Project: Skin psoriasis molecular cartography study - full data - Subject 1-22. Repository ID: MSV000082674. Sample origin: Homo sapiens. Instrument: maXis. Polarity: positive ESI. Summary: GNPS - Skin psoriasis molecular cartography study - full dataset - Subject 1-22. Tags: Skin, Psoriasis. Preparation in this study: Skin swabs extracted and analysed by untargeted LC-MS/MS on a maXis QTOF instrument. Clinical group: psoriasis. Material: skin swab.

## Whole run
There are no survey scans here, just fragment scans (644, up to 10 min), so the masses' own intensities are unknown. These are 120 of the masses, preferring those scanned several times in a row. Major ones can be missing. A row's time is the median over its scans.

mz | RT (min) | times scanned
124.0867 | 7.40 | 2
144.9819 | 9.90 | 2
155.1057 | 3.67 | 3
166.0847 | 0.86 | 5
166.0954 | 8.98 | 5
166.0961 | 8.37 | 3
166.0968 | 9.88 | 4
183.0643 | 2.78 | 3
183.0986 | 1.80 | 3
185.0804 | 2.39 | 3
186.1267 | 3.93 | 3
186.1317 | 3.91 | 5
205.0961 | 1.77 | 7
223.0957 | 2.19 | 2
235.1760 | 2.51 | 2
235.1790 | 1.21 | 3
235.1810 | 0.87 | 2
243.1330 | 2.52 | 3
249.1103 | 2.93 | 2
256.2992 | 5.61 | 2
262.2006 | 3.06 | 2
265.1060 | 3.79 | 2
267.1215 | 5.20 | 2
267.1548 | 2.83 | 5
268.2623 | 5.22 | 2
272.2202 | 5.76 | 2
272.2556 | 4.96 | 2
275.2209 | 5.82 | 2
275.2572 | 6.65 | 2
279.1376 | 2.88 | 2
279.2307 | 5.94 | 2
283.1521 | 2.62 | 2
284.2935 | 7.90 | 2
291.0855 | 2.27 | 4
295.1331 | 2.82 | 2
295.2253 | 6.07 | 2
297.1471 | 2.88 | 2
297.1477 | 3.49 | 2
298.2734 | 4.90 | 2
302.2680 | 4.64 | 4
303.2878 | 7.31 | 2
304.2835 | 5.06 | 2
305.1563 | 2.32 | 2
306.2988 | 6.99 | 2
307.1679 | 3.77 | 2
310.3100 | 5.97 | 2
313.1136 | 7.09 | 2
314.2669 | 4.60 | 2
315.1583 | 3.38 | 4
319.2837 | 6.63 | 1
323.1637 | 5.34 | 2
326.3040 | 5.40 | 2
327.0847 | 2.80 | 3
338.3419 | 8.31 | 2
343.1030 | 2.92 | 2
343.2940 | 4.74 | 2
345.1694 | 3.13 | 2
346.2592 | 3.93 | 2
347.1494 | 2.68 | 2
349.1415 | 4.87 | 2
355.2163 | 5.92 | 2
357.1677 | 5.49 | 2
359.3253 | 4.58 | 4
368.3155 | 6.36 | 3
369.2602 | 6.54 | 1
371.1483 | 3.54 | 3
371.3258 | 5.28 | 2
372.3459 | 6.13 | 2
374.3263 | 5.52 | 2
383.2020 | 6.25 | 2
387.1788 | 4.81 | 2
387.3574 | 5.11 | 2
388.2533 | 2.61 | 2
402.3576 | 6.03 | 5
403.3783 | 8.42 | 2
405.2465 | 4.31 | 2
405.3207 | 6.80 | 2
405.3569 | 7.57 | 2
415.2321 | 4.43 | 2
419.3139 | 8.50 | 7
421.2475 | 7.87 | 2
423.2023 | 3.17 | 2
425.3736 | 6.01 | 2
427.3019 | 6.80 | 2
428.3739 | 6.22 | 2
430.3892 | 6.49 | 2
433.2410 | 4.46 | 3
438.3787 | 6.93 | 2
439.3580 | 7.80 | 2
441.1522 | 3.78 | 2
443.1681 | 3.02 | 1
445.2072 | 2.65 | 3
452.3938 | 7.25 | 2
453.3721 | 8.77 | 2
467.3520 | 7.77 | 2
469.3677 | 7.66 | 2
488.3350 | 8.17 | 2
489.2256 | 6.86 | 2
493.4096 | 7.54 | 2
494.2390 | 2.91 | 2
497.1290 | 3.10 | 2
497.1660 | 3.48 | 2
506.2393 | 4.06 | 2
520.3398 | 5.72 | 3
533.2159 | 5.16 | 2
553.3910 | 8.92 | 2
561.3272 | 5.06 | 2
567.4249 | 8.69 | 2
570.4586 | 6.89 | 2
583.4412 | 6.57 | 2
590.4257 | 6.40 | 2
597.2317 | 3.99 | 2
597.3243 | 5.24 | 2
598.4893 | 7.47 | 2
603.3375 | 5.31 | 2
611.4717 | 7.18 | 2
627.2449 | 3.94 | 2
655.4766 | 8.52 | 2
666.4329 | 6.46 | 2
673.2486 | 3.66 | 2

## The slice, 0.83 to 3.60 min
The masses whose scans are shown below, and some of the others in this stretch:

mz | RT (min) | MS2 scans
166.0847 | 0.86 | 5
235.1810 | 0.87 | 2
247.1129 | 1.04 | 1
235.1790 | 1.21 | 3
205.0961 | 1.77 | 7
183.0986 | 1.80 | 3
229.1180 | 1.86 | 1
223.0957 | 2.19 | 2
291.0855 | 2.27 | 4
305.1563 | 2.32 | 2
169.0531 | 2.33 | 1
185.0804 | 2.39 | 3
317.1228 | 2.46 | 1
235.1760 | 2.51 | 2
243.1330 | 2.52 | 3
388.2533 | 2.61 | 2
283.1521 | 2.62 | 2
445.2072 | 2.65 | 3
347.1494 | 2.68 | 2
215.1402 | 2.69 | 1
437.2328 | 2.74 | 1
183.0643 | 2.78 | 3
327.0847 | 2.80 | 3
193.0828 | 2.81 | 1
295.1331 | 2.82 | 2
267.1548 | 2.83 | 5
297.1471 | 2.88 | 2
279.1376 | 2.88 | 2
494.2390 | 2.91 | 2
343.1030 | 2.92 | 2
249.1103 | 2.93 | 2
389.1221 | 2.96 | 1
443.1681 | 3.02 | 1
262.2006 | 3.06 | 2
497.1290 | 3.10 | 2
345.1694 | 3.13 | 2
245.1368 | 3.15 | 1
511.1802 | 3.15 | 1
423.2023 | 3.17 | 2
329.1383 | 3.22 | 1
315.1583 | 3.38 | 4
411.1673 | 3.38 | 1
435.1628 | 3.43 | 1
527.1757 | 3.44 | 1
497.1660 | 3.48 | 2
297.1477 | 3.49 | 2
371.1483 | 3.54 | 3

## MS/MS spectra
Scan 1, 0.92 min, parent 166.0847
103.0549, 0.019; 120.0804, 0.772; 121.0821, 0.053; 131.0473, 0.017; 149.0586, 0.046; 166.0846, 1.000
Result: The ion is C9H12NO2+.
Peak formulas, by exact mass: m/z 120.0804 C8H10N+ (loss of CH2O2); m/z 149.0586 C9H9O2+ (loss of NH3); m/z 166.0846 precursor

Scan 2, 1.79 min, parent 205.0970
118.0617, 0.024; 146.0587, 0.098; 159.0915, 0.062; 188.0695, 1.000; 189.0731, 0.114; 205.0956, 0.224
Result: Putatively Tryptophan (C11H12N2O2, [M+H]+): OC(=O)C(N)Cc1c[nH]c2ccccc12 Stereochemistry is not determined. Compound class: Organoheterocyclic compounds / Indoles and derivatives.
Peak formulas, by exact mass: m/z 146.0587 C9H8NO+ (loss of C2H5NO); m/z 159.0915 C10H11N2+ tryptophan immonium; m/z 188.0695 C11H10NO2+ (loss of NH3); m/z 205.0956 precursor

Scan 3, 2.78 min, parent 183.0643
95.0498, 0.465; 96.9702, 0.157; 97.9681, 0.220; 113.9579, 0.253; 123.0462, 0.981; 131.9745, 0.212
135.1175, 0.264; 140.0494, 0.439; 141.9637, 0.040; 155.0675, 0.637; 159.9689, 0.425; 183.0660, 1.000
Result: The ion is C9H11O4+. This scan alone may not settle the call. Much of the strong signal is not assigned to this ion.

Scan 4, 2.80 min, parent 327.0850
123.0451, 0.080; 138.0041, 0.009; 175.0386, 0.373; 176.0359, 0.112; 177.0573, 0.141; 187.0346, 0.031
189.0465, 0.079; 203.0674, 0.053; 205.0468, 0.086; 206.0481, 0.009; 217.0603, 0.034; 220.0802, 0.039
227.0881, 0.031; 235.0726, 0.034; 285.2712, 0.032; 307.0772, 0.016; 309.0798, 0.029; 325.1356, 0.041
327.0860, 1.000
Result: The ion is C18H15O6+. This scan alone may not settle the call.

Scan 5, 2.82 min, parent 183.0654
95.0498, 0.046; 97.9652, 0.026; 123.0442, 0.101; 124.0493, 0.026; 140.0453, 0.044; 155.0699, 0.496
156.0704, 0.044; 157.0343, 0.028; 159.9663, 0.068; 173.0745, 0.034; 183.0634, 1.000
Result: Likely Syringaldehyde, COc1cc(C=O)cc(OC)c1O (C9H10O4, [M+H]+). Likely class: Phenols. This scan alone may not settle the call.
Peak formulas, by exact mass: m/z 95.0498 C6H7O+ (loss of C3H4O3); m/z 123.0442 C7H7O2+ (loss of C2H4O2); m/z 155.0699 C8H11O3+ (loss of CO); m/z 183.0634 precursor
Possible structures for C9H10O4 [M+H]+ (probability): Syringaldehyde, COc1cc(C=O)cc(OC)c1O: 76%; other: 24%

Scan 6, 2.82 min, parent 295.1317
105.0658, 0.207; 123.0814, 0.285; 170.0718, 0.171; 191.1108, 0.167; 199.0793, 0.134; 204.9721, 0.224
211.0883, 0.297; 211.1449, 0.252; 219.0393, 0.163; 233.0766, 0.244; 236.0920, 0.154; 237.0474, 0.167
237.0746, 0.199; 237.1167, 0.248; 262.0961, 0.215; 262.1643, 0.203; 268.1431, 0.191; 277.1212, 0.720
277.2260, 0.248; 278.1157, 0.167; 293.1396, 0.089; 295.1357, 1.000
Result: Neutral losses: H2O to 277.1212. Fragments with one fitting formula: 123.0814 C8H11O+. Candidate ion formulas, none certain: C11H23N2O5S+ 0.21. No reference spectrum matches.

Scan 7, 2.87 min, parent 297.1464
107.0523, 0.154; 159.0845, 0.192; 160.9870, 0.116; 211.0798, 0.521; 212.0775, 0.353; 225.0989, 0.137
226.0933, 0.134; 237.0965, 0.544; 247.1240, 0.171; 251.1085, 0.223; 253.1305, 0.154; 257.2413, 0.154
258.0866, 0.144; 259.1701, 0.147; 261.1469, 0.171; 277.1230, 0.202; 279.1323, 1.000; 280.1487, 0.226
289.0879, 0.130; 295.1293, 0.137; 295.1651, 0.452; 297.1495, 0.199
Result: The ion is C19H21O3+. This scan alone may not settle the call. Much of the strong signal is not assigned to this ion.

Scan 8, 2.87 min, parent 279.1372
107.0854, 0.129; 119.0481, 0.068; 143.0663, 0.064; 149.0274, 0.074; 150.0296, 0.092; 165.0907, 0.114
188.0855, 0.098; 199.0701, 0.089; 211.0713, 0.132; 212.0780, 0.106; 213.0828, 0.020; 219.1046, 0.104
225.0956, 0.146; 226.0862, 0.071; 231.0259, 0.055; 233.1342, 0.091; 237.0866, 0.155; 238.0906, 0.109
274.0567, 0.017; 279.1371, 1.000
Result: Tentative composition C19H19O2+. This scan alone may not settle the call.

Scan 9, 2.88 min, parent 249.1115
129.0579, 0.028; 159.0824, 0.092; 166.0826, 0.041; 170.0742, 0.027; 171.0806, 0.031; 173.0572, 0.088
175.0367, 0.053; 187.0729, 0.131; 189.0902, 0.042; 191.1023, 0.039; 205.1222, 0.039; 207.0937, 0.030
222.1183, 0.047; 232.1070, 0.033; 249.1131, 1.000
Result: Tentative composition C14H17O4+.

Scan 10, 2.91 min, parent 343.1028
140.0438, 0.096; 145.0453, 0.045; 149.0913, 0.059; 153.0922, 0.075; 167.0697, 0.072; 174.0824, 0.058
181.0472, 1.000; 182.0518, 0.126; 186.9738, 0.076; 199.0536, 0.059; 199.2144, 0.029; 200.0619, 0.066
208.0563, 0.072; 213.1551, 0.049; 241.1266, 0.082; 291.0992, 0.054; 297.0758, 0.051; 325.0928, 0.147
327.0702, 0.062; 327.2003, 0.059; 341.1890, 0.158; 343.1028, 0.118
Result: The ion is C15H19O9+. This scan alone may not settle the call. Much of the strong signal is not assigned to this ion.

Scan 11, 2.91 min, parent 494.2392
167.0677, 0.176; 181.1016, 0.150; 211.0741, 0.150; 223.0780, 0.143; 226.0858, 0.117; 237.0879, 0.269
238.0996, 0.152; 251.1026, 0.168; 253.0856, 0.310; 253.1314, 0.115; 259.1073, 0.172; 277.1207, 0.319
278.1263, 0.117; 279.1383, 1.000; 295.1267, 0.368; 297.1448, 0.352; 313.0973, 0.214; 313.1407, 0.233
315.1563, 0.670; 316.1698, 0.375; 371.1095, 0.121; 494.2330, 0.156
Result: Tentative composition C25H36NO9+. This scan alone may not settle the call.

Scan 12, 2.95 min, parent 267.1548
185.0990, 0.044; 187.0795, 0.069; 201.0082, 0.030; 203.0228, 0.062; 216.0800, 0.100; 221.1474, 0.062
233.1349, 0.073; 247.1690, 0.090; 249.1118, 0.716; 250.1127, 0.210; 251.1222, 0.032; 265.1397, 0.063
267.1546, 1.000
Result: Tentative composition C13H24NaO4+. This scan alone may not settle the call.

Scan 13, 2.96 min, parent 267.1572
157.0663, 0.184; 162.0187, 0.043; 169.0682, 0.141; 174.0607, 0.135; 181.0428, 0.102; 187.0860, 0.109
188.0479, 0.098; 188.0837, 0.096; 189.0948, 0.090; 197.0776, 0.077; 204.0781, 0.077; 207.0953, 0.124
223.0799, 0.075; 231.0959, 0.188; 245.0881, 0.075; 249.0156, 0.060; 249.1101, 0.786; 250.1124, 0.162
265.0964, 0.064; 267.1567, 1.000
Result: Tentative composition C15H23O4+. This scan alone may not settle the call. Much of the strong signal is not assigned to this ion.

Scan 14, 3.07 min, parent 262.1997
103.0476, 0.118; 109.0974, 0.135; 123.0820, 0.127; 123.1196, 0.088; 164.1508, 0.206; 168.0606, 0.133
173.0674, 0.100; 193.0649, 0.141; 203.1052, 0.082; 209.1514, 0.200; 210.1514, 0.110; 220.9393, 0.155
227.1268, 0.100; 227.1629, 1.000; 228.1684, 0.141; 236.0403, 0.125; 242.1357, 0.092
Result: The ion is C13H28NO4+. This scan alone may not settle the call. Much of the strong signal is not assigned to this ion.

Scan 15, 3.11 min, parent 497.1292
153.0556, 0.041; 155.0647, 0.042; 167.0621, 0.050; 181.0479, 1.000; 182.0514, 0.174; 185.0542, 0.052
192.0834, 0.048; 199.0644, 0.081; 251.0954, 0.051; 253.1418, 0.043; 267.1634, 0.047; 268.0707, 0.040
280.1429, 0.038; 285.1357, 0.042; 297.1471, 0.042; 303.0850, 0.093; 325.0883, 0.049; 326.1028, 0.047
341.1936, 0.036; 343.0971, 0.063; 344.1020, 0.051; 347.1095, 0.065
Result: [M+H]+ of C22H24O13; a weak lead is COc1cc(C(=O)OCC2OC(Oc3cc(C(=O)O)ccc3O)C(O)C(O)C2O)cc(OC)c1O or something close to it. Likely class: Tannins. This scan alone may not settle the call.
Peak formulas, by exact mass: m/z 153.0556 C8H9O3+; m/z 181.0479 C9H9O4+; m/z 253.1418 C14H21O4+; m/z 297.1471 C19H21O3+; m/z 303.0850 C16H15O6+; m/z 347.1095 C18H19O7+

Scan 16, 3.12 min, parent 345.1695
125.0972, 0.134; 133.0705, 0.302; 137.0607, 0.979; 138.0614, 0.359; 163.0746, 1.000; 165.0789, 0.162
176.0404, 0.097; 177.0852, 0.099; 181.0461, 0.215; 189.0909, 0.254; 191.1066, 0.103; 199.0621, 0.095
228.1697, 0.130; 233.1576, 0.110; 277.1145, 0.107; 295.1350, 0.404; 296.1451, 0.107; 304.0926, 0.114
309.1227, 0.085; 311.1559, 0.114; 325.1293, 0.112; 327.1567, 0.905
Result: The ion is C20H25O5+.
Peak formulas, by exact mass: m/z 125.0972 C8H13O+; m/z 137.0607 C8H9O2+; m/z 163.0746 C10H11O2+; m/z 189.0909 C12H13O2+; m/z 191.1066 C12H15O2+; m/z 327.1567 C20H23O4+ (loss of H2O)

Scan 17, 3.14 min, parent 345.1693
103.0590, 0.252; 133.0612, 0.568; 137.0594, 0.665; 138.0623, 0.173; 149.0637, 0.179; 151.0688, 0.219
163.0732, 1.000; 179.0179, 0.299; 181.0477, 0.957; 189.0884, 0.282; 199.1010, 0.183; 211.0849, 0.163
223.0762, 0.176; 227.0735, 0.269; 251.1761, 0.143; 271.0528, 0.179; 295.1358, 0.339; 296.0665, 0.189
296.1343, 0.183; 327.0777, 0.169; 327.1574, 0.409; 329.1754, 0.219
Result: Likely formula C20H24O5 ([M+H]+, ion C20H25O5+). Much of the strong signal is not assigned to this ion.

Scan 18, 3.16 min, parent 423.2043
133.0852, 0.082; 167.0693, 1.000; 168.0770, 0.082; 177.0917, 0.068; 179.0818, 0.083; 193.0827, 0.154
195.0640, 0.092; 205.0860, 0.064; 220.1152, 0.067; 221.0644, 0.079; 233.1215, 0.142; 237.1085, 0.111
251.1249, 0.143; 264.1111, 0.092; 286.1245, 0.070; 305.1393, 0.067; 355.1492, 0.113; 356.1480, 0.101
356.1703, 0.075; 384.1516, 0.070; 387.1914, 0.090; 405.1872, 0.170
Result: Tentative composition C22H31O8+. This scan alone may not settle the call.
Peak formulas, by exact mass: m/z 133.0852 C6H13O3+; m/z 167.0693 C9H11O3+; m/z 177.0917 C11H13O2+; m/z 195.0640 C10H11O4+; m/z 205.0860 C12H13O3+; m/z 221.0644 C8H13O7+; m/z 305.1393 C17H21O5+; m/z 356.1480 C17H24O8+•; m/z 405.1872 C22H29O7+ (loss of H2O)
Possible structures for C22H30O8 [M+H]+ (probability): 5,5'-Dimethoxysecoisolariciresinol, COc1cc(CC(CO)C(CO)Cc2cc(OC)c(O)c(OC)c2)cc(OC)c1O: 24%; other: 76%

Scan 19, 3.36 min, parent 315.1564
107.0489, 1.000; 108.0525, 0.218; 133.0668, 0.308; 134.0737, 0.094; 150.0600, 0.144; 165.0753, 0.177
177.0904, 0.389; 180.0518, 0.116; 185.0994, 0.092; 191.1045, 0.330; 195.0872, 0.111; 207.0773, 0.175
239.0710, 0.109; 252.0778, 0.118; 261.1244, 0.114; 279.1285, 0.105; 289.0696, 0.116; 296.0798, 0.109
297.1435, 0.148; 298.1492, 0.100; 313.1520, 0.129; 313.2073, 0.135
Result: The ion is C19H23O4+. This scan alone may not settle the call. Much of the strong signal is not assigned to this ion.

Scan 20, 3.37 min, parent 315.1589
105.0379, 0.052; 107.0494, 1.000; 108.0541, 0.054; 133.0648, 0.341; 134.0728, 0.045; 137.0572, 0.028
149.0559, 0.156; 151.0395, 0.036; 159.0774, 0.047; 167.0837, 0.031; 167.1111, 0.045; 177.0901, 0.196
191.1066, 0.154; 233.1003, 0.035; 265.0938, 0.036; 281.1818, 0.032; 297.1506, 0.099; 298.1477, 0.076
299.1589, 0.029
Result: Likely Platyphyllonol, O=C(CCc1ccc(O)cc1)CC(O)CCc1ccc(O)cc1 or a close isomer (C19H22O4, [M+H]+). Likely class: Diarylheptanoids.
Peak formulas, by exact mass: m/z 107.0494 C7H7O+; m/z 133.0648 C9H9O+; m/z 177.0901 C11H13O2+; m/z 191.1066 C12H15O2+; m/z 297.1506 C19H21O3+ (loss of H2O)
Possible structures for C19H22O4 [M+H]+ (probability): Platyphyllonol, O=C(CCc1ccc(O)cc1)CC(O)CCc1ccc(O)cc1: 35%; other: 65%

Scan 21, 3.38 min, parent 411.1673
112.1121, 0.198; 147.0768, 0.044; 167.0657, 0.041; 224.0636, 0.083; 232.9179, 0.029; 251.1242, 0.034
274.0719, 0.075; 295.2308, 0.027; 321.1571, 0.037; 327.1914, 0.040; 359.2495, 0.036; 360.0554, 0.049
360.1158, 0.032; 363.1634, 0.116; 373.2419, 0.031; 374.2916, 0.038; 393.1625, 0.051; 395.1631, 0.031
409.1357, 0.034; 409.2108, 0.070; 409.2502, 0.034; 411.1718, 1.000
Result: Neutral losses: CH4S to 363.1634. Fragments with one fitting formula: 112.1121 C7H14N+. No confident formula. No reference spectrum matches.

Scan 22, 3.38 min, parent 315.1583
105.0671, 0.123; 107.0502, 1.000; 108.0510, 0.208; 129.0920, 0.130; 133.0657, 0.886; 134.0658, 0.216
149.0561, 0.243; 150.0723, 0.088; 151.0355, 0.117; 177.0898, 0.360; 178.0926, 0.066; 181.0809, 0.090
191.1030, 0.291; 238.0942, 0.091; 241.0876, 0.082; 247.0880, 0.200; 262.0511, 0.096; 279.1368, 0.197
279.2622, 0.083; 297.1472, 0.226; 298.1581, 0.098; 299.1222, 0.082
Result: Likely formula C19H22O4 ([M+H]+, ion C19H23O4+).
Peak formulas, by exact mass: m/z 107.0502 C7H7O+; m/z 129.0920 C7H13O2+; m/z 133.0657 C9H9O+; m/z 177.0898 C11H13O2+; m/z 241.0876 C15H13O3+ (loss of C4H10O); m/z 279.1368 C19H19O2+ (loss of 2 H2O); m/z 297.1472 C19H21O3+ (loss of H2O)

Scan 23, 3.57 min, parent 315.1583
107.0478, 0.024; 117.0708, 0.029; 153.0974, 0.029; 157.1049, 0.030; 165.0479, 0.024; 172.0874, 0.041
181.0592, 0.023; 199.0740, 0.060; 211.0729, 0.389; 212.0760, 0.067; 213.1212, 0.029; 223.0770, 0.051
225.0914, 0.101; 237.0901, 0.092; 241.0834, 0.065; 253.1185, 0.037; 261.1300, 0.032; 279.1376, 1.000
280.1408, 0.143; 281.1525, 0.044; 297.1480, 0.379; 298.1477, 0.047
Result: [M+H]+ of C19H22O4; a weak lead is Oc1ccc2cc1Oc1ccc(cc1)CCC(O)CC(O)CC2 or something close to it.
Peak formulas, by exact mass: m/z 199.0740 C13H11O2+; m/z 225.0914 C15H13O2+ (loss of C4H10O2); m/z 237.0901 C16H13O2+; m/z 279.1376 C19H19O2+ (loss of 2 H2O); m/z 297.1480 C19H21O3+ (loss of H2O)
Possible structures for C19H22O4 [M+H]+ (probability): Oc1ccc2cc1Oc1ccc(cc1)CCC(O)CC(O)CC2: 18%; Oc1ccc2cc1Oc1ccc(cc1)CCCCC(O)C(O)C2 (in silico): 4%; Oc1ccc2cc1Oc1ccc(cc1)C(O)CCCC(O)CC2: 4%; Oc1ccc2cc1Oc1ccc(cc1)C(O)CC(O)CCCC2: 3%; other: 71%

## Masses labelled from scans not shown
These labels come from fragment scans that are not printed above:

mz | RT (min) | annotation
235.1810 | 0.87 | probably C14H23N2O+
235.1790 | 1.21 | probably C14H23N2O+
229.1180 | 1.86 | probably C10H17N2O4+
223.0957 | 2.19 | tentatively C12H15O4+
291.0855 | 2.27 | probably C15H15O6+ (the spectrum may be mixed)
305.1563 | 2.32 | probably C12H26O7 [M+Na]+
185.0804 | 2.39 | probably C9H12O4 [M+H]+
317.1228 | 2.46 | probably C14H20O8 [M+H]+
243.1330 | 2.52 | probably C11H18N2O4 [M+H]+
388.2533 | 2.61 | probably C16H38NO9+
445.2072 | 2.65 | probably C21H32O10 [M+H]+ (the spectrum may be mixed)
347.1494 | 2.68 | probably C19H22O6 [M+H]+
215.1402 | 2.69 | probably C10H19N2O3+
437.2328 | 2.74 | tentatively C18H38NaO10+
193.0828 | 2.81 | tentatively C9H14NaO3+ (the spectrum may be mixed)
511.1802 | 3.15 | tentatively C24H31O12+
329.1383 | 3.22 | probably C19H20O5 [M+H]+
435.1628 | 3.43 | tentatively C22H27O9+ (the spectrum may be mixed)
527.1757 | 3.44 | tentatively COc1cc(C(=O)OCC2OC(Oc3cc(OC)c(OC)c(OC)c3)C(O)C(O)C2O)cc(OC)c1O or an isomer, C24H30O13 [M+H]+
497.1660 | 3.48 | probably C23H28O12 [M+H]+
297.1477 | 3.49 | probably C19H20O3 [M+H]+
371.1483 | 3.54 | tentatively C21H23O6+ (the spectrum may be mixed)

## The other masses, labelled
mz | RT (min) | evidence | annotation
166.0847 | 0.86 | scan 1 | C9H12NO2+
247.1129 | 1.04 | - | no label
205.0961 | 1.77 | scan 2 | putatively Tryptophan, C11H12N2O2 [M+H]+
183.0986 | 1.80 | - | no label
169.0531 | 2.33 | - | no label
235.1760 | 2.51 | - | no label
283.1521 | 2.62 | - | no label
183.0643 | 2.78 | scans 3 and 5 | likely Syringaldehyde, C9H10O4 [M+H]+
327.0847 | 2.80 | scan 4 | probably C18H15O6+
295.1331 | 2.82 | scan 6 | no label
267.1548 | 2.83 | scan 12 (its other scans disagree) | tentatively C13H24NaO4+
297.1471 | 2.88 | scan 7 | probably C19H21O3+ (the spectrum may be mixed)
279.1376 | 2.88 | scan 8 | tentatively C19H19O2+
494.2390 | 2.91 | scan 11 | tentatively C25H36NO9+
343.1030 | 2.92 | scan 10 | probably C15H19O9+ (the spectrum may be mixed)
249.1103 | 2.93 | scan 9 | tentatively C14H17O4+
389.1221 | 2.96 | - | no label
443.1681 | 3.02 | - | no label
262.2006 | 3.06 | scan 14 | probably C13H28NO4+ (the spectrum may be mixed)
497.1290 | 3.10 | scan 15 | tentatively COc1cc(C(=O)OCC2OC(Oc3cc(C(=O)O)ccc3O)C(O)C(O)C2O)cc(OC)c1O or an isomer, C22H24O13 [M+H]+
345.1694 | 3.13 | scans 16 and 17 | probably C20H24O5 [M+H]+ (the spectrum may be mixed)
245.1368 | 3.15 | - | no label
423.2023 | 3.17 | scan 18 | tentatively C22H31O8+
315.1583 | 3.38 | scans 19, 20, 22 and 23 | likely Platyphyllonol or an isomer, C19H22O4 [M+H]+
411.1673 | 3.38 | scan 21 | no label